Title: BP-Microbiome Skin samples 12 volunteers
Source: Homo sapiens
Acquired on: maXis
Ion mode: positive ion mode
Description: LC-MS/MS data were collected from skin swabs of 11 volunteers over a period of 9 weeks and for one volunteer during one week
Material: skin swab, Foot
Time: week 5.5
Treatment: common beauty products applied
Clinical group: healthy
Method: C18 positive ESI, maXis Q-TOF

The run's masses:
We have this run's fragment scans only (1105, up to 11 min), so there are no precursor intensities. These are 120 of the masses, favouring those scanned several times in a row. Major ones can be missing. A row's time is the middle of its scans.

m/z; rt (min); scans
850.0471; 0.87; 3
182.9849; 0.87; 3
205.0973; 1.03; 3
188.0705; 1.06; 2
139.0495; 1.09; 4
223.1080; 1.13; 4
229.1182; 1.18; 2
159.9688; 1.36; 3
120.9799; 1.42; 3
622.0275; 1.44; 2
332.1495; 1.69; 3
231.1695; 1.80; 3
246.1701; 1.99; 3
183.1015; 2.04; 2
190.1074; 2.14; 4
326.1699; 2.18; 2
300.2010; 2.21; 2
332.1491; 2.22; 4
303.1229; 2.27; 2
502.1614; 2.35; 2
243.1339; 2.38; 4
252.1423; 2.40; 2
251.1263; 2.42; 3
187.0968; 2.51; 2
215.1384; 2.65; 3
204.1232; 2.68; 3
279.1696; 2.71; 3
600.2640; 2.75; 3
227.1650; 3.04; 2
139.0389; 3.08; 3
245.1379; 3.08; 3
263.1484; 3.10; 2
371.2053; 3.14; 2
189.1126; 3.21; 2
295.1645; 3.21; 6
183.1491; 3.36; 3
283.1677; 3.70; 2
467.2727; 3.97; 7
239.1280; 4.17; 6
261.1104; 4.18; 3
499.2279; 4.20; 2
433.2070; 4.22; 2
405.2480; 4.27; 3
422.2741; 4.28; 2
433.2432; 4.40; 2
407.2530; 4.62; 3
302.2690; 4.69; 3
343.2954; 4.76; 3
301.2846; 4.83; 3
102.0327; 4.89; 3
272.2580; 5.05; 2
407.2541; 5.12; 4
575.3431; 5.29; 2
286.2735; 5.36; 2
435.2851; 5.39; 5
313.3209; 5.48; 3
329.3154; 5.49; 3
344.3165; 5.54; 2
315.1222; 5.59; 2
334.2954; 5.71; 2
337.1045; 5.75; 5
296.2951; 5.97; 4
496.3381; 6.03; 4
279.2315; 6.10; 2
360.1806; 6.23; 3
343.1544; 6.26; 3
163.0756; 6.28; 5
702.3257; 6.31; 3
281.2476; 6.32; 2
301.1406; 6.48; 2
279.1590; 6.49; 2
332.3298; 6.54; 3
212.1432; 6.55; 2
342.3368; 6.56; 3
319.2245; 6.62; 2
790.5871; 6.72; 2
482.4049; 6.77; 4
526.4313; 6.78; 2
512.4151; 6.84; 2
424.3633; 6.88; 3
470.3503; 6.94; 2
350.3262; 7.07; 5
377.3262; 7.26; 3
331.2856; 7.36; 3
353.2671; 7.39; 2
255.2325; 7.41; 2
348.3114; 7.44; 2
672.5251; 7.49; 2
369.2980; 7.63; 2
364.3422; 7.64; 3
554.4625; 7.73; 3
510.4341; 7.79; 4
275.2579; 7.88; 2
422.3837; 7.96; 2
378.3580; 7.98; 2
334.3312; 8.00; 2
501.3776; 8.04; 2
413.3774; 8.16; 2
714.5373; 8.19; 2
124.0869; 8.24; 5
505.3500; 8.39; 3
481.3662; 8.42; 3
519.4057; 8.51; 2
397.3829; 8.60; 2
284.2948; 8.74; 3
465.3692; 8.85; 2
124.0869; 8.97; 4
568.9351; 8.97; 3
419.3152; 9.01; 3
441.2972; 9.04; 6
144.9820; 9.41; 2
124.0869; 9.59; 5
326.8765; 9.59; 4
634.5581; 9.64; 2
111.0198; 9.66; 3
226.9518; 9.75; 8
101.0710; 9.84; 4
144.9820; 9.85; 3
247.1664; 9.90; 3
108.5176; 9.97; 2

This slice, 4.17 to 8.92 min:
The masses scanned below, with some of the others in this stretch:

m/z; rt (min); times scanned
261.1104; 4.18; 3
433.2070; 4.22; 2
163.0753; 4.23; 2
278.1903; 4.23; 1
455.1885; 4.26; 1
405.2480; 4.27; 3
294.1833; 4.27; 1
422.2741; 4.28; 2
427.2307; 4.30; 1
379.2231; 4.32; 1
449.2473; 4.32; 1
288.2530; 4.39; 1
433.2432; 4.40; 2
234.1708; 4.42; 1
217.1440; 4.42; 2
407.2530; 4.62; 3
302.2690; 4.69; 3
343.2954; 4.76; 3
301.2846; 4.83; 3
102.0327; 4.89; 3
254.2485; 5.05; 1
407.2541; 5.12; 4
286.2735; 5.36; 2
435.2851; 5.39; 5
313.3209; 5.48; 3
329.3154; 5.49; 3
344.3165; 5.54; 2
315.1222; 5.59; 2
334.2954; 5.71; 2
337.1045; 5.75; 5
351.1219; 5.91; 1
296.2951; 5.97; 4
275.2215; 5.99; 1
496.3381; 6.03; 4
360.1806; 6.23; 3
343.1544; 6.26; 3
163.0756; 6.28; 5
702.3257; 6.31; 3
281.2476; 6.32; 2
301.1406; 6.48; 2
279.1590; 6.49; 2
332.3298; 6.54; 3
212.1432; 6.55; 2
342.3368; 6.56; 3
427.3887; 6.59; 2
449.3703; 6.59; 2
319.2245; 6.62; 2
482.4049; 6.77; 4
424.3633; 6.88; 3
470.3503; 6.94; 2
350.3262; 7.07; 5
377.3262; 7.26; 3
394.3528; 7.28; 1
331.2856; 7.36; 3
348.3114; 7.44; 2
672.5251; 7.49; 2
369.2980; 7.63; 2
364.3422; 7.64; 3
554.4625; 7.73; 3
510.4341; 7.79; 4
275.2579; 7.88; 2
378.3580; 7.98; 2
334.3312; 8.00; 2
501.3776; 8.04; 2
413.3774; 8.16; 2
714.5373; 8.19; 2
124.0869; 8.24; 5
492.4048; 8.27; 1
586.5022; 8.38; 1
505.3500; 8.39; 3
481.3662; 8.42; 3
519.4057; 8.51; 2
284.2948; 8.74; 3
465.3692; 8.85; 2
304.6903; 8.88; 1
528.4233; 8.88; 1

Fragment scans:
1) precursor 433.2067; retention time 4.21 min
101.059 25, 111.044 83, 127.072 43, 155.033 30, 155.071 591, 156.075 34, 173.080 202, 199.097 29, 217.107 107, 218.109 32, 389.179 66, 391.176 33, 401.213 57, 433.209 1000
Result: Tentatively 1,4,7,14,17,20-hexaoxacyclohexacosane-8,13,21,26-tetrone, O=C1CCCCC(=O)OCCOCCOC(=O)CCCCC(=O)OCCOCCO1 (C20H32O10, [M+H]+). Likely class: Carboxylic acids and derivatives.
Annotated peaks: 101.059 = C5H9O2+; 111.044 = C6H7O2+; 155.033 = C7H7O4+; 155.071 = C8H11O3+; 173.080 = C8H13O4+; 199.097 = C10H15O4+; 217.107 = C10H17O5+; 389.179 = C18H29O9+ (C2H4O lost); 433.209 = C20H33O10+ (precursor)
Possible structures for C20H32O10 [M+H]+ (probability): 1,4,7,14,17,20-hexaoxacyclohexacosane-8,13,21,26-tetrone, O=C1CCCCC(=O)OCCOCCOC(=O)CCCCC(=O)OCCOCCO1 0.61; other 0.39

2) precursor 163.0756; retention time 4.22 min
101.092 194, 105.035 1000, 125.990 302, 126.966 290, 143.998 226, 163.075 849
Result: Ion formula probably C10H11O2+.

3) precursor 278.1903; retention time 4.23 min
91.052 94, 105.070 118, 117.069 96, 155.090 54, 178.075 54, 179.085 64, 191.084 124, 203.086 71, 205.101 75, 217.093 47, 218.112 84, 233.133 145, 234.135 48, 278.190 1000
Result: Ion formula C20H24N+; adduct and structure open. A better scan would help confirm this.

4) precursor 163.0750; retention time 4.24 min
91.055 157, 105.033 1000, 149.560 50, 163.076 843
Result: Ion formula C10H11O2+; adduct and structure open.
Annotated peaks: 91.055 = C7H7+ (C3H4O2 lost); 105.033 = C7H5O+ (C3H6O lost); 163.076 = C10H11O2+ (precursor)
Possible structures for C10H10O2 [M+H]+ (probability): Allyl benzoate, C=CCOC(=O)c1ccccc1 0.25; Benzoylacetone, CC(=O)CC(=O)c1ccccc1 0.16; other 0.59

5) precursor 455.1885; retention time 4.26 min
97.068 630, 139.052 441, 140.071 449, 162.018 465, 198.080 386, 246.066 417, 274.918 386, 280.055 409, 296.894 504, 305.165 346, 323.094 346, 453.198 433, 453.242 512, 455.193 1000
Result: Elutes with scan 1, and the two masses fit one molecule, C20H32O10, as [M+H]+ there and [M+Na]+ here. So this ion is probably C20H32NaO10+.

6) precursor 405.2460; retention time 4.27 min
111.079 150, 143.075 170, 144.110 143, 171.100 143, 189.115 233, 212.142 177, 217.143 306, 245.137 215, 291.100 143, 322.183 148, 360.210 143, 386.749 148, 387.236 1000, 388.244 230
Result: Ion formula probably C21H35F2O5+. A better scan would help confirm this.
Annotated peaks: 111.079 = C7H11O+; 217.143 = C11H21O4+ (C10H14F2O lost); 387.236 = C21H33F2O4+ (H2O lost)
Possible structures for C21H34F2O5 [M+H]+ (probability): cobiprostone, CCC(C)CC(F)(F)C1(O)CCC2C(CC(=O)C2CCCCCCC(=O)O)O1 0.31; other 0.69

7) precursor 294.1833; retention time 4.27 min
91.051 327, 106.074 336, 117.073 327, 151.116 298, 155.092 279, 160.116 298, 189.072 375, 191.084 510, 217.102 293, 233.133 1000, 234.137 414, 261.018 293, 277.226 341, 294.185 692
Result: Ion formula probably C20H24NO+. Much of the strong signal is not assigned to this ion.

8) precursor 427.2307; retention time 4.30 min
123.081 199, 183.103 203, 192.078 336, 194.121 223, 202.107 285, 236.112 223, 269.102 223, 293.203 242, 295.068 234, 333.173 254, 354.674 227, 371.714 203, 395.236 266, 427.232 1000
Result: Ion formula C20H36NaO8+; adduct and structure open. This ion alone may not settle the call. Much of the strong signal is not assigned to this ion.

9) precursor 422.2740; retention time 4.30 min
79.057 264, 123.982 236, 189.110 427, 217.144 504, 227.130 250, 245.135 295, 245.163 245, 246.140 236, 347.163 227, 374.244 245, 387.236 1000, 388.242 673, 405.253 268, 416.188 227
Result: Ion formula C20H40NO8+; adduct and structure open. A better scan would help confirm this. Much of the strong signal is not assigned to this ion.

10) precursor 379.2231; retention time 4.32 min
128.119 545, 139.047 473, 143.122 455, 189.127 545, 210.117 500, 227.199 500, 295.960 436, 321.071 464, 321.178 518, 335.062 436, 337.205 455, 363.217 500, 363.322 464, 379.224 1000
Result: No annotation.

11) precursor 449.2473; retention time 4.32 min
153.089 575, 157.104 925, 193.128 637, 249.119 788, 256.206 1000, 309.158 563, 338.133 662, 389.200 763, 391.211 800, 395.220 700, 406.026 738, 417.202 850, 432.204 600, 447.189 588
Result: No annotation.

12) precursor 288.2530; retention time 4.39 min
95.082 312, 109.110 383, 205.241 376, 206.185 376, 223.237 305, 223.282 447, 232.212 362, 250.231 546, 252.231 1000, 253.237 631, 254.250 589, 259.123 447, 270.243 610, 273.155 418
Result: Ion formula probably C16H34NO3+. Much of the strong signal is not assigned to this ion.

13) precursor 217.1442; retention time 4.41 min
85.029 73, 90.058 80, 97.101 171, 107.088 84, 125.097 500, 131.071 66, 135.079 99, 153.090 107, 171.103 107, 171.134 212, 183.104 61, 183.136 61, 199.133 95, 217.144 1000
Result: Tentatively azelaic acid monoethyl ester, CCOC(=O)CCCCCCCC(=O)O (C11H20O4, [M+H]+).
Annotated peaks: 85.029 = C4H5O2+ (C7H16O2 lost); 97.101 = C7H13+ (C4H8O4 lost); 125.097 = C8H13O+ (C3H8O3 lost); 131.071 = C6H11O3+ (C5H10O lost); 135.079 = C9H11O+; 153.090 = C9H13O2+; 171.103 = C9H15O3+ (C2H6O lost); 199.133 = C11H19O3+ (H2O lost); 217.144 = C11H21O4+ (precursor)
Possible structures for C11H20O4 [M+H]+ (probability): azelaic acid monoethyl ester, CCOC(=O)CCCCCCCC(=O)O 0.67; other 0.33

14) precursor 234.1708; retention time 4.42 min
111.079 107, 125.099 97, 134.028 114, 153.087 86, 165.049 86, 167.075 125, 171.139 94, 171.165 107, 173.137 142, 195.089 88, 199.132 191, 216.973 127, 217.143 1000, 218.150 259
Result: Elutes with scan 13, and together they fit one molecule, C11H20O4, as [M+H]+ there and [M+NH4]+ here. So this ion is probably C11H24NO4+.
Annotated peaks: 111.079 = C7H11O+; 171.139 = C10H19O2+ (CH5NO2 lost); 199.132 = C11H19O3+ (H2O + NH3 lost); 217.143 = C11H21O4+ (NH3 lost)

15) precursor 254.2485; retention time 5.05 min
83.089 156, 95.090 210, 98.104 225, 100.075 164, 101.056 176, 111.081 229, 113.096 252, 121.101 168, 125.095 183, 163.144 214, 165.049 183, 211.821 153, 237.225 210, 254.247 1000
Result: Ion formula probably C16H32NO+.

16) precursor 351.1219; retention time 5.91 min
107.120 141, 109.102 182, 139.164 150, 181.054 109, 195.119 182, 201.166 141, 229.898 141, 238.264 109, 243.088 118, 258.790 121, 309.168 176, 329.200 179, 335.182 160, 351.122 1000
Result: Ion formula probably C19H20NaO5+. This ion alone may not settle the call. Much of the strong signal is not assigned to this ion.

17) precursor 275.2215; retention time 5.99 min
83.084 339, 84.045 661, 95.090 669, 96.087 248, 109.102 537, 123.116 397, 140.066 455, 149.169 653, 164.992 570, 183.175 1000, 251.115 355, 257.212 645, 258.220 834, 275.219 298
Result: [M+H]+ of MG 12:0, C15H30O4.
Annotated peaks: 83.084 = C6H11+ (C9H20O4 lost); 109.102 = C8H13+; 123.116 = C9H15+; 183.175 = C12H23O+ (C3H8O3 lost); 257.212 = C15H29O3+ (H2O lost); 275.219 = C15H31O4+ (precursor)

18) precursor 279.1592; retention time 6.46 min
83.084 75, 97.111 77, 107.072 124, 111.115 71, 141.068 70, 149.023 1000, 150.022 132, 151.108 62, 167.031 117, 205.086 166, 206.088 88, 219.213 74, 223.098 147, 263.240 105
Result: Ion C16H23O4+, likely [M+H]+ of C16H22O4; structure open. Likely class: Benzene and substituted derivatives.
Annotated peaks: 83.084 = C6H11+ (C10H12O4 lost); 149.023 = C8H5O3+ (C8H18O lost); 205.086 = C12H13O3+ (C4H10O lost); 223.098 = C12H15O4+ (C4H8 lost)
Possible structures for C16H22O4 [M+H]+ (probability): Dibutyl phthalate, CCCCOC(=O)c1ccccc1C(=O)OCCCC 0.18; Diisobutyl phthalate, CC(C)COC(=O)c1ccccc1C(=O)OCC(C)C 0.04; Dibutyl terephthalate, CCCCOC(=O)c1ccc(C(=O)OCCCC)cc1 0.04; other 0.74

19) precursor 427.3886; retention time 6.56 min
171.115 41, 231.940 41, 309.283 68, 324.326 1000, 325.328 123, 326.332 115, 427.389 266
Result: Tentatively carboxymethyl-dimethyl-[3-(octadecanoylamino)propyl]azanium, CCCCCCCCCCCCCCCCCC(=O)NCCC[N+](C)(C)CC(=O)[O-] or a related isomer (C25H50N2O3, [M+H]+). A better scan would help confirm this.
Annotated peaks: 171.115 = C13H15+; 324.326 = C21H42NO+ (C4H9NO2 lost); 427.389 = C25H51N2O3+ (precursor)

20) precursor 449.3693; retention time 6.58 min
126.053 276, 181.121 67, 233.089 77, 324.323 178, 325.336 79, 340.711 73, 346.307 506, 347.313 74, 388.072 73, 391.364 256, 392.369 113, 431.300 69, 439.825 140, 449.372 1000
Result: Elutes with scan 19, and the two masses fit one molecule, C25H50N2O3, as [M+H]+ there and [M+Na]+ here. The ion is then C25H50N2NaO3+.
Annotated peaks: 126.053 = C4H9NNaO2+; 324.323 = C21H42NO+ (C4H8NNaO2 lost); 346.307 = C21H41NNaO+ (C4H9NO2 lost); 391.364 = C23H48N2NaO+ (C2H2O2 lost); 449.372 = C25H50N2NaO3+ (precursor)

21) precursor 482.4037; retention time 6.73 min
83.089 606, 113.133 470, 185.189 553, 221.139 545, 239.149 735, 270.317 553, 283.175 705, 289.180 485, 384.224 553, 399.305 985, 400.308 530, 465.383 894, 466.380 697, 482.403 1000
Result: Ion formula C25H56NO7+; adduct and structure open. A better scan would help confirm this. Much of the strong signal is not assigned to this ion.

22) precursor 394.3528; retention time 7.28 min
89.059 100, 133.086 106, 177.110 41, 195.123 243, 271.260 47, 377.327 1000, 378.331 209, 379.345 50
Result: Ion C21H48NO5+, likely [M+NH4]+ of C21H44O5; structure open. Likely class: Organooxygen compounds.
Annotated peaks: 195.123 = C8H19O5+ (C13H29N lost); 377.327 = C21H45O5+ (NH3 lost)
Possible structures for C21H44O5 [M+NH4]+ (probability): 2-[2-[2-(2-tridecoxyethoxy)ethoxy]ethoxy]ethanol, CCCCCCCCCCCCCOCCOCCOCCOCCO 0.24; 2-[2-[2-[2-(11-methyldodecoxy)ethoxy]ethoxy]ethoxy]ethanol, CC(C)CCCCCCCCCCOCCOCCOCCOCCO 0.10; CCCCCCCCCC(C)CCOCCOCCOCCOCCO (in silico) 0.03; other 0.63

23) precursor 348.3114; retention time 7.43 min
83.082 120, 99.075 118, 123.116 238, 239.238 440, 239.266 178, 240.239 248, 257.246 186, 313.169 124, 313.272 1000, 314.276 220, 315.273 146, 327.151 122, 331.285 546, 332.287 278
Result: Ion formula C19H42NO4+; adduct and structure open.
Annotated peaks: 123.116 = C9H15+; 239.238 = C16H31O+; 257.246 = C16H33O2+ (C3H9NO2 lost); 313.272 = C19H37O3+ (H2O + NH3 lost); 331.285 = C19H39O4+ (NH3 lost)

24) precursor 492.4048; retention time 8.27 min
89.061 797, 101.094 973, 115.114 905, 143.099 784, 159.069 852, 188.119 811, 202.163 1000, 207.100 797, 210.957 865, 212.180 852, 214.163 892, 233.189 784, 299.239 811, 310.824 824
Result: Ion formula probably C30H54NO4+. A better scan would help confirm this. Much of the strong signal is not assigned to this ion.

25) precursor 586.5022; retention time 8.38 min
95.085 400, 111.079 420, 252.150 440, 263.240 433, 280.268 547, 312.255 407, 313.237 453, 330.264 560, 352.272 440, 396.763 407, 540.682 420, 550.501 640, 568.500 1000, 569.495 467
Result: Ion formula probably C34H68NO6+. A better scan would help confirm this.

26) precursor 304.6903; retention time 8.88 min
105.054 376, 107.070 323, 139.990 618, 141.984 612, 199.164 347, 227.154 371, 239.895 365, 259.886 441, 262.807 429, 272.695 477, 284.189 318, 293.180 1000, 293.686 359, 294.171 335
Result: Unassigned.

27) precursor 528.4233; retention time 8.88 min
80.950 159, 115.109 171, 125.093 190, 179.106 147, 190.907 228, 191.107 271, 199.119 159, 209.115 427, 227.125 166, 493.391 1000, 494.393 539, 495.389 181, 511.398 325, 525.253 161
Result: Neutral losses: NH3 to 511.398. Tentative formulas, best first: C30H58NO6+, score 0.41.

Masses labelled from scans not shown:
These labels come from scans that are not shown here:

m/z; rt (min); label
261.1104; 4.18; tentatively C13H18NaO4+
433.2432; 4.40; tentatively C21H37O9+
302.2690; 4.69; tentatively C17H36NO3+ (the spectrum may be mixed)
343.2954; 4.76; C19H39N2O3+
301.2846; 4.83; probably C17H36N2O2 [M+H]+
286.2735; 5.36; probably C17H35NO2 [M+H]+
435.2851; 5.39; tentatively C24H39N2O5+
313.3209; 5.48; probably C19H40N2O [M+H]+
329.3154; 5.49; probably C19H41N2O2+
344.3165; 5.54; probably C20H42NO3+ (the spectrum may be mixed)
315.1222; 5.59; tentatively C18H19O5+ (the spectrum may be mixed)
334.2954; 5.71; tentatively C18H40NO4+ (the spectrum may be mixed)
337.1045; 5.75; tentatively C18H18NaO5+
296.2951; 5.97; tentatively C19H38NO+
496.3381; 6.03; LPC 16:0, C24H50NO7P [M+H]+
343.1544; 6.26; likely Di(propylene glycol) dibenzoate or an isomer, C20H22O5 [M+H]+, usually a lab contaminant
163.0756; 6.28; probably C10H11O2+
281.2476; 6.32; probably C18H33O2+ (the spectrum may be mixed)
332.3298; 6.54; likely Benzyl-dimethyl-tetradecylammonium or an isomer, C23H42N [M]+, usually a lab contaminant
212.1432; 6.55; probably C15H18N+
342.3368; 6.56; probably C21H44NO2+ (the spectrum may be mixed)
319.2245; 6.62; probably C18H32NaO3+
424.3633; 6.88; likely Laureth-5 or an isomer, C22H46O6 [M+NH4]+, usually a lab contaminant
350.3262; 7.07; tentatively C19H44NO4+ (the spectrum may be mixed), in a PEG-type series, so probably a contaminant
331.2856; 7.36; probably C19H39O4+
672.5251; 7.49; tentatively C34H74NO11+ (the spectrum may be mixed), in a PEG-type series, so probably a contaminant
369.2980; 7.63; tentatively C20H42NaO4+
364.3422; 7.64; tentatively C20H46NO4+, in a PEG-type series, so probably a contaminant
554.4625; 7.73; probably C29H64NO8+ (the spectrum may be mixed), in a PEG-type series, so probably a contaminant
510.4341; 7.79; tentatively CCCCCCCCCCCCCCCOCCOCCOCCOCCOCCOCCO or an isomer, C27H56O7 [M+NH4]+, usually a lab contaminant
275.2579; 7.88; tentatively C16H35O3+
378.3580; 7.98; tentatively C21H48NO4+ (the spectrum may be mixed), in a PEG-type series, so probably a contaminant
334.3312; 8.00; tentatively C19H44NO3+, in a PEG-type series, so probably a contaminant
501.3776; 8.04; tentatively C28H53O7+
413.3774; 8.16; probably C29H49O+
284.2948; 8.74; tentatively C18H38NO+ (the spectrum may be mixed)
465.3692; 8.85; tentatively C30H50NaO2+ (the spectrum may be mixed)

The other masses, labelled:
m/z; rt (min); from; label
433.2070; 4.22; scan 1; tentatively 1,4,7,14,17,20-hexaoxacyclohexacosane-8,13,21,26-tetrone, C20H32O10 [M+H]+, usually a lab contaminant
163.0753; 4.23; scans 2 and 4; tentatively C10H11O2+
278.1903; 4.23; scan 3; probably C20H24N+
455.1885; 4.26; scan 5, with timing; probably [M+Na]+ of the molecule that gives 433.2070 (C20H32O10), usually a lab contaminant
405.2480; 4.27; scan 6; tentatively C21H35F2O5+
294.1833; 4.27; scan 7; tentatively C20H24NO+ (the spectrum may be mixed)
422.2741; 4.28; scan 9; probably C20H40NO8+ (the spectrum may be mixed)
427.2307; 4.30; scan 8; probably C20H36NaO8+ (the spectrum may be mixed)
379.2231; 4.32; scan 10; no label
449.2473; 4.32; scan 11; no label
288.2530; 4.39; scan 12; tentatively C16H34NO3+ (the spectrum may be mixed)
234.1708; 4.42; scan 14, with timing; probably [M+NH4]+ of the molecule that gives 217.1440 (tentatively azelaic acid monoethyl ester)
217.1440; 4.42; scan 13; tentatively azelaic acid monoethyl ester, C11H20O4 [M+H]+
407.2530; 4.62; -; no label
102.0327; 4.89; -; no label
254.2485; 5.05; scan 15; tentatively C16H32NO+
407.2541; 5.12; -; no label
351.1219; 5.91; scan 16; tentatively C19H20NaO5+ (the spectrum may be mixed)
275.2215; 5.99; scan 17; MG 12:0, C15H30O4 [M+H]+
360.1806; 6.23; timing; probably [M+NH4]+ of the molecule that gives 343.1544 (likely Di(propylene glycol) dibenzoate or an isomer), usually a lab contaminant
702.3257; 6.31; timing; probably [2M+NH4]+ of the molecule that gives 343.1544 (likely Di(propylene glycol) dibenzoate or an isomer), usually a lab contaminant
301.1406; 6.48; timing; probably [M+Na]+ of the molecule that gives 279.1590 (C16H22O4)
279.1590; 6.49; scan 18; probably C16H22O4 [M+H]+
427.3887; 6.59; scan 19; tentatively carboxymethyl-dimethyl-[3-(octadecanoylamino)propyl]azanium or an isomer, C25H50N2O3 [M+H]+, usually a lab contaminant
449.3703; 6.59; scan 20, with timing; probably [M+Na]+ of the molecule that gives 427.3887 (C25H50N2O3), usually a lab contaminant
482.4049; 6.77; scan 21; probably C25H56NO7+ (the spectrum may be mixed), in a PEG-type series, so probably a contaminant
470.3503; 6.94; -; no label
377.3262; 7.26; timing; probably [M+H]+ of the molecule that gives 394.3528 (C21H44O5), in a PEG-type series, so probably a contaminant
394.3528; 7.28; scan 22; probably C21H44O5 [M+NH4]+, in a PEG-type series, so probably a contaminant
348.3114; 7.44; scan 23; C19H42NO4+
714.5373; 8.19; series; probably a PEG-type polymer or detergent, in a series 44.026 Da apart in neutral mass
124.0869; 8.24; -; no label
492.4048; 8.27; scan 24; tentatively C30H54NO4+ (the spectrum may be mixed)
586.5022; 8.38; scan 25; tentatively C34H68NO6+
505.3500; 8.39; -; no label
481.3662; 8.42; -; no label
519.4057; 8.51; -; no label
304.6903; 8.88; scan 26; no label
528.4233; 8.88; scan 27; no label

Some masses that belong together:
- At 4.22 min, 2 masses probably come from one molecule, tentatively 1,4,7,14,17,20-hexaoxacyclohexacosane-8,13,21,26-tetrone (C20H32O10), usually a lab contaminant: 433.2070 [M+H]+ and 455.1885 [M+Na]+.
- At 4.42 min, 2 masses probably come from one molecule, tentatively azelaic acid monoethyl ester (C11H20O4): 217.1440 [M+H]+ and 234.1708 [M+NH4]+.
- At 6.26 min, 3 masses probably come from one molecule, likely Di(propylene glycol) dibenzoate or an isomer (C20H22O5), usually a lab contaminant: 343.1544 [M+H]+, 360.1806 [M+NH4]+ and 702.3257 [2M+NH4]+.
- At 6.49 min, 2 masses probably come from one molecule, C16H22O4: 279.1590 [M+H]+ and 301.1406 [M+Na]+.
- At 6.59 min, 2 masses probably come from one molecule, tentatively carboxymethyl-dimethyl-[3-(octadecanoylamino)propyl]azanium or an isomer (C25H50N2O3), usually a lab contaminant: 427.3887 [M+H]+ and 449.3703 [M+Na]+.
- At 7.28 min, 2 masses probably come from one molecule, C21H44O5, in a PEG-type series, so probably a contaminant: 394.3528 [M+NH4]+ and 377.3262 [M+H]+.